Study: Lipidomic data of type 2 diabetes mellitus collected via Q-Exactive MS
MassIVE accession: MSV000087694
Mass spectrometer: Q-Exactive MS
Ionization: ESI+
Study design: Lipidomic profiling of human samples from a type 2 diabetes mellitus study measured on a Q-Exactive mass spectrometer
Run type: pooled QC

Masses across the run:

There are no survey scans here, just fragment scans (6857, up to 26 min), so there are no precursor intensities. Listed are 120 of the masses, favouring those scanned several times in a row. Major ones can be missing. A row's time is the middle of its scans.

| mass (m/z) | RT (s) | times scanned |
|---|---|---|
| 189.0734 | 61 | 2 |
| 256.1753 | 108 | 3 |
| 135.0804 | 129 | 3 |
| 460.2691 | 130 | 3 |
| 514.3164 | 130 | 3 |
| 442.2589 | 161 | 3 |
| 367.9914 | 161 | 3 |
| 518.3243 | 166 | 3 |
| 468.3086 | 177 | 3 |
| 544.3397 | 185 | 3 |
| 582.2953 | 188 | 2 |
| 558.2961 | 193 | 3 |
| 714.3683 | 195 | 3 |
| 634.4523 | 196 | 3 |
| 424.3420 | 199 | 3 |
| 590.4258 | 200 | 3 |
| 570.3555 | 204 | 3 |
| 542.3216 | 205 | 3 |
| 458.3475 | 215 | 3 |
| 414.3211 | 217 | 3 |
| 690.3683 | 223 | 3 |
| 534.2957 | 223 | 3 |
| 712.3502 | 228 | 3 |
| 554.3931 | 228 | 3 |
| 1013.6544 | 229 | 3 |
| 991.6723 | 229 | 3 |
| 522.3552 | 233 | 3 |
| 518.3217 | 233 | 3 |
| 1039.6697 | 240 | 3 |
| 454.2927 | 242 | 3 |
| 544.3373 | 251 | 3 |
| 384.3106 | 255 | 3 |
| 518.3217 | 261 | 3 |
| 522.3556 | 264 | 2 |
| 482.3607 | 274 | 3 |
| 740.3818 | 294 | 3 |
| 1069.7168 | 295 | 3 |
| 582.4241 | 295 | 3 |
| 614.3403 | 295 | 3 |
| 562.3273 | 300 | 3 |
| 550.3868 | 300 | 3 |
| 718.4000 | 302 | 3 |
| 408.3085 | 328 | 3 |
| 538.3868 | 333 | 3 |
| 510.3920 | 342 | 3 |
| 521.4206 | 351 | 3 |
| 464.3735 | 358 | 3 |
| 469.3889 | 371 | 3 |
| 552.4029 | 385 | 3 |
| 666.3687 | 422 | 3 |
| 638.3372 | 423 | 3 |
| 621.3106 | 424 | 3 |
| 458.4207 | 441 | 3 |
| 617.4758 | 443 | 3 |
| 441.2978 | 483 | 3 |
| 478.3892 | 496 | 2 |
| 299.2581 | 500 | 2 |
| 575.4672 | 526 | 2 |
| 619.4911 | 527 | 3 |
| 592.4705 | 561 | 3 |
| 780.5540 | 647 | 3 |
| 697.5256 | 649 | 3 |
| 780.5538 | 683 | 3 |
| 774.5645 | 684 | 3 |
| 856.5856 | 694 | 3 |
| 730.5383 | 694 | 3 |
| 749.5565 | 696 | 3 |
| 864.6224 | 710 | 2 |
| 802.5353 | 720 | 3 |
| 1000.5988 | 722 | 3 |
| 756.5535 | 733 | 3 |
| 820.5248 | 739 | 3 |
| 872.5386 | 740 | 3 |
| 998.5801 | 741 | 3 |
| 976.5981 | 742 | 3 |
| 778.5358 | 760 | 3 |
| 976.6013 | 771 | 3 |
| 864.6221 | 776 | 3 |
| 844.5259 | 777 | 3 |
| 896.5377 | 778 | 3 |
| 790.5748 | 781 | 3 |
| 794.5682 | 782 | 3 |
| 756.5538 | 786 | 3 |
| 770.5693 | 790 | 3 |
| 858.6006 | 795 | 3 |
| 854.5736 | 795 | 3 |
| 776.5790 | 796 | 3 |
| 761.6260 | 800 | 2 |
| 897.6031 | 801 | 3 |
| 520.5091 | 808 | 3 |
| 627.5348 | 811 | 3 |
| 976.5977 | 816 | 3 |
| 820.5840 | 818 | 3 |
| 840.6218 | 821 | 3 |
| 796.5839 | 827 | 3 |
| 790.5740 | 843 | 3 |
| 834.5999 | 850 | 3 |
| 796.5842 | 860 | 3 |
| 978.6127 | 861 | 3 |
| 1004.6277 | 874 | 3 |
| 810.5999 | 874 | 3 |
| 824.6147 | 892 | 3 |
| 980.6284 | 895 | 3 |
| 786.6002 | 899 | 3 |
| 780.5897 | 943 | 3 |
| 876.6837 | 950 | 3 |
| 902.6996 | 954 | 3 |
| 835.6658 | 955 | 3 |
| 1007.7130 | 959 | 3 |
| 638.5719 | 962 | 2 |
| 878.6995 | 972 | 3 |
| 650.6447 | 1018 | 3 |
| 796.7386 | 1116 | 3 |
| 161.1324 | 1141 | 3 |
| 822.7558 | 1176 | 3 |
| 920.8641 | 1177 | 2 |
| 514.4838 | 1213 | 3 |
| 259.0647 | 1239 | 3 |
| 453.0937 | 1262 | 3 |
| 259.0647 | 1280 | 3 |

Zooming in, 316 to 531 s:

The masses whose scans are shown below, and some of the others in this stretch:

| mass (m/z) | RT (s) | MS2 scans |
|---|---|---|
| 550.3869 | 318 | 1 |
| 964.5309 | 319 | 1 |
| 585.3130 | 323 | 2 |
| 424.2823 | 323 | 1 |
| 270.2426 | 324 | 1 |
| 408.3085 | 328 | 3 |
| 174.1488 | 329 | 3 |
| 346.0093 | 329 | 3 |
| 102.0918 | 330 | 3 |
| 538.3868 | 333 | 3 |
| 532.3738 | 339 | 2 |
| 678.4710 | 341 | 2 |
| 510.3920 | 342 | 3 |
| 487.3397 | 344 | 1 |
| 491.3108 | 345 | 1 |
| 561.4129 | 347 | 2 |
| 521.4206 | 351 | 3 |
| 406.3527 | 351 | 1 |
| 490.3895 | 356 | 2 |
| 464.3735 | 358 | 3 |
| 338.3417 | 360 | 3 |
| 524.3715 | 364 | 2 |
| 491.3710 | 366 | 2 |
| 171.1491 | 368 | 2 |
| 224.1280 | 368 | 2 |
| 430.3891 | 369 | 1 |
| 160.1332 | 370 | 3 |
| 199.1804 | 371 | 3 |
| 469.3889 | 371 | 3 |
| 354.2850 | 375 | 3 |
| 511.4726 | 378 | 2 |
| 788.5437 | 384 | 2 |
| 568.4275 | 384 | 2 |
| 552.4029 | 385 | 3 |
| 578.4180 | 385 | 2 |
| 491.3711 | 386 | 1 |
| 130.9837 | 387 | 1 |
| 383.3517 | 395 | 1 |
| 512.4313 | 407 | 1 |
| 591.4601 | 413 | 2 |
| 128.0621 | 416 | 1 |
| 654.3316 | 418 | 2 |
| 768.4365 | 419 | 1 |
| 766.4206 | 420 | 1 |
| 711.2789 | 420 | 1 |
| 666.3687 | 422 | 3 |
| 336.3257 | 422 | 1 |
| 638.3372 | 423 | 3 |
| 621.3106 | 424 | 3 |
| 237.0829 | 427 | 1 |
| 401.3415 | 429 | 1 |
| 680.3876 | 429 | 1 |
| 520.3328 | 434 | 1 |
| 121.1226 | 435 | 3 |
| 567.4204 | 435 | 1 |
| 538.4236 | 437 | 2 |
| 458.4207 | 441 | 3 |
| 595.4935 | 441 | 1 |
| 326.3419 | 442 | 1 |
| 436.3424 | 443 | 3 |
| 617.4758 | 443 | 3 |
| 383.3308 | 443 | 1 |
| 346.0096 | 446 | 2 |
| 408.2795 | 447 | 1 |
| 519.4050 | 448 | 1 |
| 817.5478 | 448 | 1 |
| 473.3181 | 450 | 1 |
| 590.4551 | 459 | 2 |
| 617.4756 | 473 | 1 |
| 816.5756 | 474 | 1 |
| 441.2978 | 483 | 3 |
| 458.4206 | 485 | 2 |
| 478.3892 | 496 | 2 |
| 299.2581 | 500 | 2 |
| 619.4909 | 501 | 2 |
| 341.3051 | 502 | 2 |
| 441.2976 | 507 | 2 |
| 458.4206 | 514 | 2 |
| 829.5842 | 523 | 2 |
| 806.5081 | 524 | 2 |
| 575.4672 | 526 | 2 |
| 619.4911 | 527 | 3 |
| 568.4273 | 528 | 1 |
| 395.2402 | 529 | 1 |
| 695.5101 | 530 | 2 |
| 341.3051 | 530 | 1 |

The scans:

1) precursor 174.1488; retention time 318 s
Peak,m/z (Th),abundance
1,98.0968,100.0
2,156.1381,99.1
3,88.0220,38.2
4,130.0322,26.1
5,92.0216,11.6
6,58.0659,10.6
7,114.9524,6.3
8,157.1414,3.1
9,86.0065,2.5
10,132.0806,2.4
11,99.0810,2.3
The ion is C9H20NO2+.
Annotated peaks: 156.1381 C9H18NO+ (H2O lost) | 98.0968 C6H12N+ (C3H8O2 lost) | 58.0659 C3H8N+

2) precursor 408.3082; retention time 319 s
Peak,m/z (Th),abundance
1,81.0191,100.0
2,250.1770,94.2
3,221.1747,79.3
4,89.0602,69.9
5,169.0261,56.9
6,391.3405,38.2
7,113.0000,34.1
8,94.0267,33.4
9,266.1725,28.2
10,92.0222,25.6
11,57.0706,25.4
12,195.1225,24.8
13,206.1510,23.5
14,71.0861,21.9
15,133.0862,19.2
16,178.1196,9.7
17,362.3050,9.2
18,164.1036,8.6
Small ions: 133.0862 C6H13O3+, 89.0602 C4H9O2+, 71.0861 C5H11+.

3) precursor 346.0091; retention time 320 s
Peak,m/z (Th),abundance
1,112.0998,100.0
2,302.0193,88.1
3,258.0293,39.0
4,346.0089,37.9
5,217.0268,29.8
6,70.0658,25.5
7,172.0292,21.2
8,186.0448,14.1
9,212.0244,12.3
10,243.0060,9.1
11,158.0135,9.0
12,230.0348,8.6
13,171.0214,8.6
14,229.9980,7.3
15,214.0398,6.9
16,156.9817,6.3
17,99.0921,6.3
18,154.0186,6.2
Neutral losses: CO2 to 302.0193. Small ions: 99.0921 C5H11N2+, 70.0658 C4H8N+.

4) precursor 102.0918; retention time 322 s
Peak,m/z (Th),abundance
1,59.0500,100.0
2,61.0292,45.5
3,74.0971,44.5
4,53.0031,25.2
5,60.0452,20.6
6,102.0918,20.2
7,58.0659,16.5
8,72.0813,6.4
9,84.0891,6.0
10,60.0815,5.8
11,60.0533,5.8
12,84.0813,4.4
Ion formula probably C5H12NO+. Possibly formed in the source.
Annotated peaks: 102.0918 C5H12NO+ (precursor) | 84.0813 C5H10N+ (H2O lost) | 74.0971 C4H12N+ (CO lost) | 72.0813 C4H10N+ (CH2O lost) | 60.0815 C3H10N+ (C2H2O lost) | 60.0452 C2H6NO+ (C3H6 lost) | 59.0500 C3H7O+ (C2H5N lost) | 58.0659 C3H8N+ (C2H4O lost)

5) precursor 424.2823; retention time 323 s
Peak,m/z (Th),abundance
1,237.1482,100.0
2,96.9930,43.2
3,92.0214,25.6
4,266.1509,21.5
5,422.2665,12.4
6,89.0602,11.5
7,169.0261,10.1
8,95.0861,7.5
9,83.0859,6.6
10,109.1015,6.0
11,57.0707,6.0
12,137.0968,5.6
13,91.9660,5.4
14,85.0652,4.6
Small ions: 137.0968 C9H13O+, 109.1015 C8H13+, 95.0861 C7H11+, 89.0602 C4H9O2+, 83.0859 C6H11+.

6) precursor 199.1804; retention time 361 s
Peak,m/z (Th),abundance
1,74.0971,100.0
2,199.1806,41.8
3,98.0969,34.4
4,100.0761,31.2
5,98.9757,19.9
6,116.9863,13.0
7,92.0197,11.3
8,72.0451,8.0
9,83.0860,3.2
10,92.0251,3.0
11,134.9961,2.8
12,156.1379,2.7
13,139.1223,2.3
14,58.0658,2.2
Ion C11H23N2O+, likely [M+H]+ of C11H22N2O; structure open.
Candidates for C11H22N2O [M+H]+, with the chance of each: 14% 3-cyclohexyl-1,1-diethylurea, CCN(CC)C(=O)NC1CCCCC1 | 86% other
Annotated peaks: 199.1806 C11H23N2O+ (precursor) | 100.0761 C5H10NO+ (C6H13N lost) | 98.0969 C6H12N+ | 74.0971 C4H12N+ | 72.0451 C3H6NO+

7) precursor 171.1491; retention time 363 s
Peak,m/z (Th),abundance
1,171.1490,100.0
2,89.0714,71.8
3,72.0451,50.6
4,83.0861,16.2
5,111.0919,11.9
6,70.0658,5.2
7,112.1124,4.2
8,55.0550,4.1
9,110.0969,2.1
Ion C9H19N2O+, likely [M+H]+ of C9H18N2O; structure open.
Candidates for C9H18N2O [M+H]+, with the chance of each: 28% 3-Cyclohexyl-1,1-dimethylurea, CN(C)C(=O)NC1CCCCC1 | 72% other
Annotated peaks: 171.1490 C9H19N2O+ (precursor) | 112.1124 C7H14N+ (C2H5NO lost) | 111.0919 C6H11N2+ (C3H8O lost) | 89.0714 C3H9N2O+ (C6H10 lost) | 83.0861 C6H11+ (C3H8N2O lost) | 72.0451 C3H6NO+ (C6H13N lost) | 70.0658 C4H8N+ | 55.0550 C4H7+

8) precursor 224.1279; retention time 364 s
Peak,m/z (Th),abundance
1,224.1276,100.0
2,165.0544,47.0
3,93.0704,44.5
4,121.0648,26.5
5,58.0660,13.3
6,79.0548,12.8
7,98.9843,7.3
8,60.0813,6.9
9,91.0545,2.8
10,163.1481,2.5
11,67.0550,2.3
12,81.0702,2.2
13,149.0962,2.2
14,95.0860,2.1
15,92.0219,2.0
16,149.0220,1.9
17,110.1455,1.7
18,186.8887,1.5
The ion is C12H18NO3+.
Candidates for C12H18NO3 [M]+, with the chance of each: 10% tyrosine betaine, C[N+](C)(C)C(Cc1ccc(O)cc1)C(=O)O | 5% C[N+](C)(C)CC(OC(=O)O)c1ccccc1 (in silico) | 85% other
Annotated peaks: 224.1276 C12H18NO3+ (precursor) | 165.0544 C9H9O3+ (C3H9N lost) | 149.0962 C10H13O+ (C2H5NO2 lost) | 121.0648 C8H9O+ | 95.0860 C7H11+ | 93.0704 C7H9+ | 91.0545 C7H7+ | 81.0702 C6H9+ | 79.0548 C6H7+ | 67.0550 C5H7+ | 60.0813 C3H10N+ | 58.0660 C3H8N+

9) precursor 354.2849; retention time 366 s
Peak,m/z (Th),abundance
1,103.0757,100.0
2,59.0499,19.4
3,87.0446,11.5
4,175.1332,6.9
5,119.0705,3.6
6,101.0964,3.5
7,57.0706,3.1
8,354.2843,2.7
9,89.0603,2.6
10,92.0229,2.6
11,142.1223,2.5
Ion C17H40NO6+, likely [M+NH4]+ of C17H36O6; structure open. Likely class: Organooxygen compounds.
Candidates for C17H36O6 [M+NH4]+, with the chance of each: 42% CCCCOCCOCCOCOCCOCCOCCCC | 58% other
Annotated peaks: 354.2843 C17H40NO6+ (precursor) | 175.1332 C9H19O3+ | 103.0757 C5H11O2+ | 87.0446 C4H7O2+ | 59.0499 C3H7O+

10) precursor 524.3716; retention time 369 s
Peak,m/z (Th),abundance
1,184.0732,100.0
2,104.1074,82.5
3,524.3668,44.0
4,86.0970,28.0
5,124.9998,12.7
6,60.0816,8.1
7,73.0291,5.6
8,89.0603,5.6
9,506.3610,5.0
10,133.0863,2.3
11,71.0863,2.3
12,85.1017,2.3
Lipid: LPC 18:0 (C26H54NO7P, [M+H]+).
Annotated peaks: 524.3668 C26H55NO7P+ (precursor) | 506.3610 C26H53NO6P+ (H2O lost) | 184.0732 C5H15NO4P+ | 124.9998 C2H6O4P+ | 104.1074 C5H14NO+ | 86.0970 C5H12N+ | 73.0291 C3H5O2+ | 60.0816 C3H10N+

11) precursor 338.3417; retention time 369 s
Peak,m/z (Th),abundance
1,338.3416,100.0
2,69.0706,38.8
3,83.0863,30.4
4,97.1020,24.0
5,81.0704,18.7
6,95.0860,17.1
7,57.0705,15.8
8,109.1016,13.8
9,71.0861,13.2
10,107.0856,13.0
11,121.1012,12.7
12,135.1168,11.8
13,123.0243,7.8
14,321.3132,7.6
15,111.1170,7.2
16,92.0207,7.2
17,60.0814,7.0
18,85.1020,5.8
Tentative: FA 22:1 amide (C22H43NO, [M+H]+). Double-bond position and branching are not determined. Belongs to fatty acid amide.
Annotated peaks: 338.3416 C22H44NO+ (precursor) | 135.1168 C10H15+ | 121.1012 C9H13+ | 111.1170 C8H15+ | 109.1016 C8H13+ | 107.0856 C8H11+ | 97.1020 C7H13+ | 95.0860 C7H11+ | 85.1020 C6H13+ | 83.0863 C6H11+ | 81.0704 C6H9+ | 71.0861 C5H11+ | 69.0706 C5H9+ | 57.0705 C4H9+

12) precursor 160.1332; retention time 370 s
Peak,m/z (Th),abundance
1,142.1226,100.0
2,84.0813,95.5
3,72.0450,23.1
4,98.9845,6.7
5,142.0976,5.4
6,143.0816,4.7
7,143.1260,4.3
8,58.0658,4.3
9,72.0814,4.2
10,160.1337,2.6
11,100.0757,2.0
The ion is C8H18NO2+.
Annotated peaks: 160.1337 C8H18NO2+ (precursor) | 142.1226 C8H16NO+ (H2O lost) | 84.0813 C5H10N+ (C3H8O2 lost) | 72.0814 C4H10N+ (C4H8O2 lost) | 72.0450 C3H6NO+ (C5H12O lost) | 58.0658 C3H8N+

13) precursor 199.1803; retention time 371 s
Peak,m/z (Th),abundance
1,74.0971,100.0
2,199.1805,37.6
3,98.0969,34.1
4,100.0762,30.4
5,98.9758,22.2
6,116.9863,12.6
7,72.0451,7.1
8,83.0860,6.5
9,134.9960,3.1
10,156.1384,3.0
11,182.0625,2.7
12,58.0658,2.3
Ion C11H23N2O+, likely [M+H]+ of C11H22N2O; structure open.
Candidates for C11H22N2O [M+H]+, with the chance of each: 14% 3-cyclohexyl-1,1-diethylurea, CCN(CC)C(=O)NC1CCCCC1 | 86% other
Annotated peaks: 199.1805 C11H23N2O+ (precursor) | 100.0762 C5H10NO+ (C6H13N lost) | 98.0969 C6H12N+ | 83.0860 C6H11+ | 74.0971 C4H12N+ | 72.0451 C3H6NO+

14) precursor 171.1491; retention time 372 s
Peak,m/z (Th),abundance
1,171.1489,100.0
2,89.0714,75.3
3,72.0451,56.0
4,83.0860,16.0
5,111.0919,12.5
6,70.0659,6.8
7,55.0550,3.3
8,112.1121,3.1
Ion C9H19N2O+, likely [M+H]+ of C9H18N2O; structure open.
Candidates for C9H18N2O [M+H]+, with the chance of each: 28% 3-Cyclohexyl-1,1-dimethylurea, CN(C)C(=O)NC1CCCCC1 | 72% other
Annotated peaks: 171.1489 C9H19N2O+ (precursor) | 112.1121 C7H14N+ (C2H5NO lost) | 111.0919 C6H11N2+ (C3H8O lost) | 89.0714 C3H9N2O+ (C6H10 lost) | 83.0860 C6H11+ (C3H8N2O lost) | 72.0451 C3H6NO+ (C6H13N lost) | 70.0659 C4H8N+ | 55.0550 C4H7+

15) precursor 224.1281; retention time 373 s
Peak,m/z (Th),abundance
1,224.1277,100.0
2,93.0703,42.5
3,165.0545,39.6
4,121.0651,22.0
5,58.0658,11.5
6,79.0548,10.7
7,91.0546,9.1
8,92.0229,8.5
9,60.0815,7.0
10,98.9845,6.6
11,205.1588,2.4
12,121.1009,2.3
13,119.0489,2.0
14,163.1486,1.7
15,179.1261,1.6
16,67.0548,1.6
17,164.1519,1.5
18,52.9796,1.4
The ion is C12H18NO3+.
Candidates for C12H18NO3 [M]+, with the chance of each: 10% tyrosine betaine, C[N+](C)(C)C(Cc1ccc(O)cc1)C(=O)O | 5% C[N+](C)(C)CC(OC(=O)O)c1ccccc1 (in silico) | 85% other
Annotated peaks: 224.1277 C12H18NO3+ (precursor) | 165.0545 C9H9O3+ (C3H9N lost) | 121.1009 C9H13+ | 121.0651 C8H9O+ | 119.0489 C8H7O+ | 93.0703 C7H9+ | 91.0546 C7H7+ | 79.0548 C6H7+ | 60.0815 C3H10N+ | 58.0658 C3H8N+

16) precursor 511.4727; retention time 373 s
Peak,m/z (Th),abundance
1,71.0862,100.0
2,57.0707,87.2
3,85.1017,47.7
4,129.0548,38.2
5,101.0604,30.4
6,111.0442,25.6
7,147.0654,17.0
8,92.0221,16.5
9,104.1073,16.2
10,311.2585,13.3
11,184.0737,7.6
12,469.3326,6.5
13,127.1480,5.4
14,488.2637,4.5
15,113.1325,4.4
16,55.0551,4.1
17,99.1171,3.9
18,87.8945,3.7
The ion is C32H63O4+. Likely class: Fatty Acyls.
Annotated peaks: 311.2585 C19H35O3+ | 147.0654 C6H11O4+ | 129.0548 C6H9O3+ | 127.1480 C9H19+ | 113.1325 C8H17+ | 111.0442 C6H7O2+ | 101.0604 C5H9O2+ | 85.1017 C6H13+ | 71.0862 C5H11+ | 57.0707 C4H9+ | 55.0551 C4H7+

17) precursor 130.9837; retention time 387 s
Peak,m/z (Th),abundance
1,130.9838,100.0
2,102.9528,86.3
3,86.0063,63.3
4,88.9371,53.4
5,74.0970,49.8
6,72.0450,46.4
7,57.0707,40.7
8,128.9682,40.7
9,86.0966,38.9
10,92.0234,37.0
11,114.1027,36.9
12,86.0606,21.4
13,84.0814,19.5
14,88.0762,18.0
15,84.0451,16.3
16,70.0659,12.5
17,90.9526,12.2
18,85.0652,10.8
Neutral losses: C2H4 to 102.9528, C3H6 to 88.9371.

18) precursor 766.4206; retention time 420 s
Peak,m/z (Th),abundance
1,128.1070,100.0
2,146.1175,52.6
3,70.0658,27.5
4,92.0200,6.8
Small ions: 128.1070 C7H14NO+, 70.0658 C4H8N+.

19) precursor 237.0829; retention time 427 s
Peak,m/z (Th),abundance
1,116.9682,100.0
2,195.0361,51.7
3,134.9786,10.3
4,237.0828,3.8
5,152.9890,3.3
Likely inorganic or metal-containing ion.

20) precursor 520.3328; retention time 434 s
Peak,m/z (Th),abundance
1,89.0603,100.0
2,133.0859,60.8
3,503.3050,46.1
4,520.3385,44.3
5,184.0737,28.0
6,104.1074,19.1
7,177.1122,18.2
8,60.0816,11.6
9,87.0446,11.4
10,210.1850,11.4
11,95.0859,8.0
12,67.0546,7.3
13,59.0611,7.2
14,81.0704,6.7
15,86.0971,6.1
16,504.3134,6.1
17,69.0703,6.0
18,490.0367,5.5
Likely undecaethylene glycol, OCCOCCOCCOCCOCCOCCOCCOCCOCCOCCOCCO or a close isomer (C22H46O12, [M+NH4]+). Likely class: Organooxygen compounds.
Candidates for C22H46O12 [M+NH4]+, with the chance of each: 36% undecaethylene glycol, OCCOCCOCCOCCOCCOCCOCCOCCOCCOCCOCCO | 64% other
Annotated peaks: 520.3385 C22H50NO12+ (precursor) | 210.1850 C13H24NO+ | 177.1122 C8H17O4+ | 133.0859 C6H13O3+ | 95.0859 C7H11+ | 89.0603 C4H9O2+ | 87.0446 C4H7O2+ | 81.0704 C6H9+ | 69.0703 C5H9+ | 67.0546 C5H7+

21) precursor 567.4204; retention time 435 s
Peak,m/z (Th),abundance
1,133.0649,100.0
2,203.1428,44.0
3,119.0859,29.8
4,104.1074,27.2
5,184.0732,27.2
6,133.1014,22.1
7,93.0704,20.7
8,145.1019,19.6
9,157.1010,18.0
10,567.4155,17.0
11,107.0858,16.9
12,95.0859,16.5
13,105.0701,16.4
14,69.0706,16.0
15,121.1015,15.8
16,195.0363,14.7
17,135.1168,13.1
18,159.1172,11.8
Ion C40H55O2+, likely [M+H]+ of C40H54O2; structure open. Likely class: Prenol lipids.
Candidates for C40H54O2 [M+H]+, with the chance of each: 17% 3'-Hydroxyechinenone, CC(C=CC=C(C)C=CC1=C(C)CC(O)CC1(C)C)=CC=CC=C(C)C=CC=C(C)C=CC1=C(C)C(=O)CCC1(C)C | 10% 4'-hydroxyechinenone, CC(C=CC=C(C)C=CC1=C(C)C(=O)CCC1(C)C)=CC=CC=C(C)C=CC=C(C)C=CC1=C(C)C(O)CCC1(C)C | 4% CC(C=CC=C(C)C=CC1=C(C)C(=O)CCC1(C)C)=CC=CC=C(C)C=CC=C(C)C=CC1=C(C)CCC(O)C1(C)C | 69% other
Annotated peaks: 567.4155 C40H55O2+ (precursor) | 203.1428 C14H19O+ | 159.1172 C12H15+ | 157.1010 C12H13+ | 145.1019 C11H13+ | 135.1168 C10H15+ | 133.1014 C10H13+ | 133.0649 C9H9O+ | 121.1015 C9H13+ | 119.0859 C9H11+ | 107.0858 C8H11+ | 105.0701 C8H9+ | 95.0859 C7H11+ | 93.0704 C7H9+ | 69.0706 C5H9+

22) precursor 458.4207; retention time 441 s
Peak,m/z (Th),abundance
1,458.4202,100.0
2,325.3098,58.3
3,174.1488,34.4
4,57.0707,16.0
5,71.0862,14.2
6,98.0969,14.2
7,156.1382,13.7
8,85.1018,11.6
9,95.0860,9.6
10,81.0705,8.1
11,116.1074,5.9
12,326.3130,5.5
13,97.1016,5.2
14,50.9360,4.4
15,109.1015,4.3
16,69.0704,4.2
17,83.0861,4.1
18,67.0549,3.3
The ion is C27H56NO4+. Likely class: Fatty Acyls.
Annotated peaks: 458.4202 C27H56NO4+ (precursor) | 174.1488 C9H20NO2+ | 156.1382 C9H18NO+ | 116.1074 C6H14NO+ | 109.1015 C8H13+ | 98.0969 C6H12N+ | 97.1016 C7H13+ | 95.0860 C7H11+ | 85.1018 C6H13+ | 83.0861 C6H11+ | 81.0705 C6H9+ | 71.0862 C5H11+ | 69.0704 C5H9+ | 67.0549 C5H7+ | 57.0707 C4H9+

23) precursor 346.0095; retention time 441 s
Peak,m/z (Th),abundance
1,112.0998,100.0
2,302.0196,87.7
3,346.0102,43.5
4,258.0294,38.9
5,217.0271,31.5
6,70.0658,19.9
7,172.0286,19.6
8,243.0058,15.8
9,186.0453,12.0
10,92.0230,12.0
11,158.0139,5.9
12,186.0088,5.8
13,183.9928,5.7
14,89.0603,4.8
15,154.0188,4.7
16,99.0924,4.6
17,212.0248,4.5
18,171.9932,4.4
Neutral losses: CO2 to 302.0196. Small ions: 70.0658 C4H8N+.

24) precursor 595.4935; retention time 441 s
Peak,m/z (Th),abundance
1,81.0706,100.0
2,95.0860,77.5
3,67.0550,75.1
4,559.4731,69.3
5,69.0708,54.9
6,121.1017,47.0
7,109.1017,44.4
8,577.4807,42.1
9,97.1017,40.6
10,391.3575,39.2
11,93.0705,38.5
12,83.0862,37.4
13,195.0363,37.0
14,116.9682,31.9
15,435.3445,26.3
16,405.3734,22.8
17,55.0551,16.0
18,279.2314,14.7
Ion C36H67O6+, likely [M+H]+ of C36H66O6; structure open.
Annotated peaks: 559.4731 C36H63O4+ (2 H2O lost) | 405.3734 C27H49O2+ | 391.3575 C26H47O2+ | 121.1017 C9H13+ | 109.1017 C8H13+ | 97.1017 C7H13+ | 95.0860 C7H11+ | 93.0705 C7H9+ | 83.0862 C6H11+ | 81.0706 C6H9+ | 69.0708 C5H9+ | 67.0550 C5H7+ | 55.0551 C4H7+

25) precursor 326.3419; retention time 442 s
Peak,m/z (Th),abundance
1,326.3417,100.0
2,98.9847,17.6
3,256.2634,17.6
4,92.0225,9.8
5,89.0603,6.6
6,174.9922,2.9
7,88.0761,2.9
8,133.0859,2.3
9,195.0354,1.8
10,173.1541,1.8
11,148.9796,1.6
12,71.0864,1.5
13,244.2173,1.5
Ion C21H44NO+, likely [M+H]+ of C21H43NO; structure open.

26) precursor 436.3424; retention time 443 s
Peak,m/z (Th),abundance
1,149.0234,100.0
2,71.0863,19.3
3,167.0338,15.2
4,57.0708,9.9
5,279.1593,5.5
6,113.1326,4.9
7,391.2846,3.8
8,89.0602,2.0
Ion C26H46NO4+, likely [M+NH4]+ of C26H42O4; structure open. Likely class: Benzene and substituted derivatives.
Candidates for C26H42O4 [M+NH4]+, with the chance of each: 11% Dinonyl phthalate, CCCCCCCCCOC(=O)c1ccccc1C(=O)OCCCCCCCCC | 5% Octyl decyl phthalate, CCCCCCCCCCOC(=O)c1ccccc1C(=O)OCCCCCCCC | 4% 1-O-heptyl 2-O-undecyl benzene-1,2-dicarboxylate, CCCCCCCCCCCOC(=O)c1ccccc1C(=O)OCCCCCCC | 3% bis(2-ethylheptyl) benzene-1,2-dicarboxylate, CCCCCC(CC)COC(=O)c1ccccc1C(=O)OCC(CC)CCCCC | 77% other
Annotated peaks: 279.1593 C16H23O4+ | 167.0338 C8H7O4+ | 149.0234 C8H5O3+ | 113.1326 C8H17+ | 71.0863 C5H11+ | 57.0708 C4H9+

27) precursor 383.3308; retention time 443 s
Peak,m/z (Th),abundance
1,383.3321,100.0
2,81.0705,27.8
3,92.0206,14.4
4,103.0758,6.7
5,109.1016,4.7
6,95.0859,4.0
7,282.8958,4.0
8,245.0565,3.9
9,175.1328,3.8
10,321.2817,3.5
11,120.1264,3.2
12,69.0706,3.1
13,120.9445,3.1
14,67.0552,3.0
The ion is C27H43O+. A better scan would help confirm this.
Candidates for C27H42O [M+H]+, with the chance of each: 29% 3,5-cholestadien-7-one, CC(C)CCCC(C)C1CCC2C3C(=O)C=C4C=CCCC4(C)C3CCC12C | 7% CC(C)CCCC(C)C1CCC2C3=CC=C4CC(=O)CCC4(C)C3CCC21C | 7% CC(C)CCCC(C)C1CCC2C3=CC(=O)C45CC4CCC5(C)C3CCC21C | 3% CC(C)CCCC(C)C1CCC2C3=CC(=O)C4CC=CCC4(C)C3CCC21C | 54% other
Annotated peaks: 383.3321 C27H43O+ (precursor) | 109.1016 C8H13+ | 95.0859 C7H11+ | 81.0705 C6H9+ | 69.0706 C5H9+ | 67.0552 C5H7+

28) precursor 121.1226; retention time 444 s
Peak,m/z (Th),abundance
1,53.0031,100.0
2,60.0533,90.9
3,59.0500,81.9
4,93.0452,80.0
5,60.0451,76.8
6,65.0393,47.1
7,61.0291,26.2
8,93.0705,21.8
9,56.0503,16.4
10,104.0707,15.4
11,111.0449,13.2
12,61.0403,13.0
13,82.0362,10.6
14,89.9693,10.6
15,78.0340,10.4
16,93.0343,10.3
Not annotated.

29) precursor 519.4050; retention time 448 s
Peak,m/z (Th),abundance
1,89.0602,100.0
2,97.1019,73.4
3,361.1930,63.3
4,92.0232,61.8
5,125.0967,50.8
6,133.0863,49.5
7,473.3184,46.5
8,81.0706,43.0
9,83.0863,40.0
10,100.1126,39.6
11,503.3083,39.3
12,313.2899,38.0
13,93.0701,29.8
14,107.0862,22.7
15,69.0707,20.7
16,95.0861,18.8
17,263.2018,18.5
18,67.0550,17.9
Ion formula probably C32H55O5+.
Annotated peaks: 313.2899 C23H37+ | 263.2018 C17H27O2+ | 125.0967 C8H13O+ | 107.0862 C8H11+ | 97.1019 C7H13+ | 95.0861 C7H11+ | 93.0701 C7H9+ | 83.0863 C6H11+ | 81.0706 C6H9+ | 69.0707 C5H9+ | 67.0550 C5H7+

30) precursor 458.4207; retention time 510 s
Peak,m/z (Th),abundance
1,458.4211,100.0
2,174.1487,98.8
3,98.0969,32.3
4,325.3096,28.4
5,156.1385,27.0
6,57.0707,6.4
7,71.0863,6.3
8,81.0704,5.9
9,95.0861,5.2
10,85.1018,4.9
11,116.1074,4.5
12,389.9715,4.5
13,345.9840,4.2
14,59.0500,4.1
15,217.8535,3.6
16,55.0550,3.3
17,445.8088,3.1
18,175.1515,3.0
Ion C27H56NO4+, likely [M+H]+ of C27H55NO4; structure open. Likely class: Fatty Acyls.
Candidates for C27H55NO4 [M+H]+, with the chance of each: 10% CCCCCCCCCCCCCCCCCC(=O)OC(C)CN(CC(C)O)CC(C)O (in silico) | 90% other
Annotated peaks: 458.4211 C27H56NO4+ (precursor) | 174.1487 C9H20NO2+ | 156.1385 C9H18NO+ | 116.1074 C6H14NO+ | 98.0969 C6H12N+ | 95.0861 C7H11+ | 85.1018 C6H13+ | 81.0704 C6H9+ | 71.0863 C5H11+ | 59.0500 C3H7O+ | 57.0707 C4H9+

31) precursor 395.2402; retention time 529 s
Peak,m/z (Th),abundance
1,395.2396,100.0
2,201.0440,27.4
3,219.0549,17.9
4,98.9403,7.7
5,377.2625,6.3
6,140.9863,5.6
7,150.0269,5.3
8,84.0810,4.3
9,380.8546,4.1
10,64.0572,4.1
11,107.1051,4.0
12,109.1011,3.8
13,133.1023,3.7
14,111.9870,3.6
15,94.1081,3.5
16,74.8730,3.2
Small ions: 109.1011 C8H13+, 84.0810 C5H10N+.

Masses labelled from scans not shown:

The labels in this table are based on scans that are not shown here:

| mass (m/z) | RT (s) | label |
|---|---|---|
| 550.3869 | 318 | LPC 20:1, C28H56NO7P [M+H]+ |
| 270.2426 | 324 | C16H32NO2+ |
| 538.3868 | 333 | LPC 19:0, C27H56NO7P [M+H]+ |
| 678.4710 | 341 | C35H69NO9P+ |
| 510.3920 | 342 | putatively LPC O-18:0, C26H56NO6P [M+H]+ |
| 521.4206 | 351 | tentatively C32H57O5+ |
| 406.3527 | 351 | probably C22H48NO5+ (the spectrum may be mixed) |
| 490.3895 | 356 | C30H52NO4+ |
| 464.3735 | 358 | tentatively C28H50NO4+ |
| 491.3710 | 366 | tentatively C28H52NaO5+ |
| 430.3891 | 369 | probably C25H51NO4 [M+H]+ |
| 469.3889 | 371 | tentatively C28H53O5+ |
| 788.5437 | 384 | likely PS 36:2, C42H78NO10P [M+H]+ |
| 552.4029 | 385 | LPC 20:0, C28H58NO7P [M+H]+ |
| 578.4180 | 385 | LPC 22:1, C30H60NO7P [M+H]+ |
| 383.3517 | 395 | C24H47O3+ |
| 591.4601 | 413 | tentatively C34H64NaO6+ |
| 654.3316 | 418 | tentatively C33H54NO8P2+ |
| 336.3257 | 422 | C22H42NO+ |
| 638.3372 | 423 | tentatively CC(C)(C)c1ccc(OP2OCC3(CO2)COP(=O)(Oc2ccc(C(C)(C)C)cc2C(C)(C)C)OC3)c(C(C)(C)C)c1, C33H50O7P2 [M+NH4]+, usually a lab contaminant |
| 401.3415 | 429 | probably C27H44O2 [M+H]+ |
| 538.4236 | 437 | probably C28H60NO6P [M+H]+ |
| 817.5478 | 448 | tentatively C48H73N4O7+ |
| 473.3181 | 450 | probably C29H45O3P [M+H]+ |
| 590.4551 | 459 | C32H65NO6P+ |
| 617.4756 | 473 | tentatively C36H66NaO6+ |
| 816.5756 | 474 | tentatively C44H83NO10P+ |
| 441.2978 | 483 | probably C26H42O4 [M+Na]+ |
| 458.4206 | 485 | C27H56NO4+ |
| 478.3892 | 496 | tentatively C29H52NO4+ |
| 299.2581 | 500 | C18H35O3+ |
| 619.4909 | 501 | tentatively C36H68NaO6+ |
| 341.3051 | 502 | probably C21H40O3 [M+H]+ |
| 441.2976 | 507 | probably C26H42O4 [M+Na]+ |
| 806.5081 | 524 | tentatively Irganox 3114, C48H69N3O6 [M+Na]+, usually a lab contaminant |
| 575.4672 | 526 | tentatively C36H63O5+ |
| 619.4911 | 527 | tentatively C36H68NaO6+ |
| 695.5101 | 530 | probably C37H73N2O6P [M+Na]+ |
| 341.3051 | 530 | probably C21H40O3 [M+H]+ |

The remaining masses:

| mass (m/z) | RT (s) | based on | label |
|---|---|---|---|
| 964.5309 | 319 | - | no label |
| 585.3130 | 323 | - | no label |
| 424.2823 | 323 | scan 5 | no label |
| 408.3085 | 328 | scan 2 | no label |
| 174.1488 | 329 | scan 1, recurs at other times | C9H20NO2+ (perhaps background, or a peak's tail) |
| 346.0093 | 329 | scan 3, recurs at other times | no label (perhaps background, or a peak's tail) |
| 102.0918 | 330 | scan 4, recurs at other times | tentatively C5H12NO+ (perhaps background, or a peak's tail) |
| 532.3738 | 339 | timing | probably [M+Na]+ of the molecule that gives 510.3920 (putatively LPC O-18:0) |
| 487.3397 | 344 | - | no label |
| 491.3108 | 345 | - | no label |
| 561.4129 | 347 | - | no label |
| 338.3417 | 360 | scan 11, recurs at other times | tentatively FA 22:1 amide or an isomer, C22H43NO [M+H]+, usually a lab contaminant (perhaps background, or a peak's tail) |
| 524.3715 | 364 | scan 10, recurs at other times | LPC 18:0, C26H54NO7P [M+H]+ (perhaps background, or a peak's tail) |
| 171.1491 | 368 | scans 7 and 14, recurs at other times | probably C9H18N2O [M+H]+ (perhaps background, or a peak's tail) |
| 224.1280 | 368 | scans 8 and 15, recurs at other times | C12H18NO3+ (perhaps background, or a peak's tail) |
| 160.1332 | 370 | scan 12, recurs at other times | C8H18NO2+ (perhaps background, or a peak's tail) |
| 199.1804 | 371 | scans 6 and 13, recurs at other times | probably C11H22N2O [M+H]+ (perhaps background, or a peak's tail) |
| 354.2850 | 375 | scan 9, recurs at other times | probably C17H36O6 [M+NH4]+ (perhaps background, or a peak's tail) |
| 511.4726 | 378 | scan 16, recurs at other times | C32H63O4+ (perhaps background, or a peak's tail) |
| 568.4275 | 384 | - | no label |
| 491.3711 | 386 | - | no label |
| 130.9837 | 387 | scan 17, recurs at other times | no label (perhaps background, or a peak's tail) |
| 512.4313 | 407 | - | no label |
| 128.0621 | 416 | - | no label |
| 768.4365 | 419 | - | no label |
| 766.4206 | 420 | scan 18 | no label |
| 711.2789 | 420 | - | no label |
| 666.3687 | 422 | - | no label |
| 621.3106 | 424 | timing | probably [M+H]+ of the molecule that gives 638.3372 (C33H50O7P2), usually a lab contaminant |
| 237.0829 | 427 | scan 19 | probably an inorganic or metal-containing ion |
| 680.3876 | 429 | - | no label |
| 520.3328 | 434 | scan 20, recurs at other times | likely undecaethylene glycol or an isomer, C22H46O12 [M+NH4]+, usually a lab contaminant (perhaps background, or a peak's tail) |
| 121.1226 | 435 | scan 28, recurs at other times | no label (perhaps background, or a peak's tail) |
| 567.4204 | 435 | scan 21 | probably C40H54O2 [M+H]+ |
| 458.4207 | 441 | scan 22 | C27H56NO4+ |
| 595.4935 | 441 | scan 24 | probably C36H66O6 [M+H]+ |
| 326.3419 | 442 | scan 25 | probably C21H43NO [M+H]+ |
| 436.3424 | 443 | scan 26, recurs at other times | probably C26H42O4 [M+NH4]+ (perhaps background, or a peak's tail) |
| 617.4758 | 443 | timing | probably [M+Na]+ of the molecule that gives 595.4935 (C36H66O6) |
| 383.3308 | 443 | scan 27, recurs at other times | probably C27H43O+ (perhaps background, or a peak's tail) |
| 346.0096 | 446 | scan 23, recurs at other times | no label (perhaps background, or a peak's tail) |
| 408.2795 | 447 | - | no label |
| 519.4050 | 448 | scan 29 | tentatively C32H55O5+ |
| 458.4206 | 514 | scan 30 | probably C27H55NO4 [M+H]+ |
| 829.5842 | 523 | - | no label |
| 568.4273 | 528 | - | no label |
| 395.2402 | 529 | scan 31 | no label |

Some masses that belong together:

- At 342 s, 2 masses probably come from one molecule, putatively LPC O-18:0 (C26H56NO6P): 510.3920 [M+H]+ and 532.3738 [M+Na]+.
- At 423 s, 2 masses probably come from one molecule, tentatively CC(C)(C)c1ccc(OP2OCC3(CO2)COP(=O)(Oc2ccc(C(C)(C)C)cc2C(C)(C)C)OC3)c(C(C)(C)C)c1 (C33H50O7P2), usually a lab contaminant: 638.3372 [M+NH4]+ and 621.3106 [M+H]+.
- At 441 s, 2 masses probably come from one molecule, C36H66O6: 595.4935 [M+H]+ and 617.4758 [M+Na]+.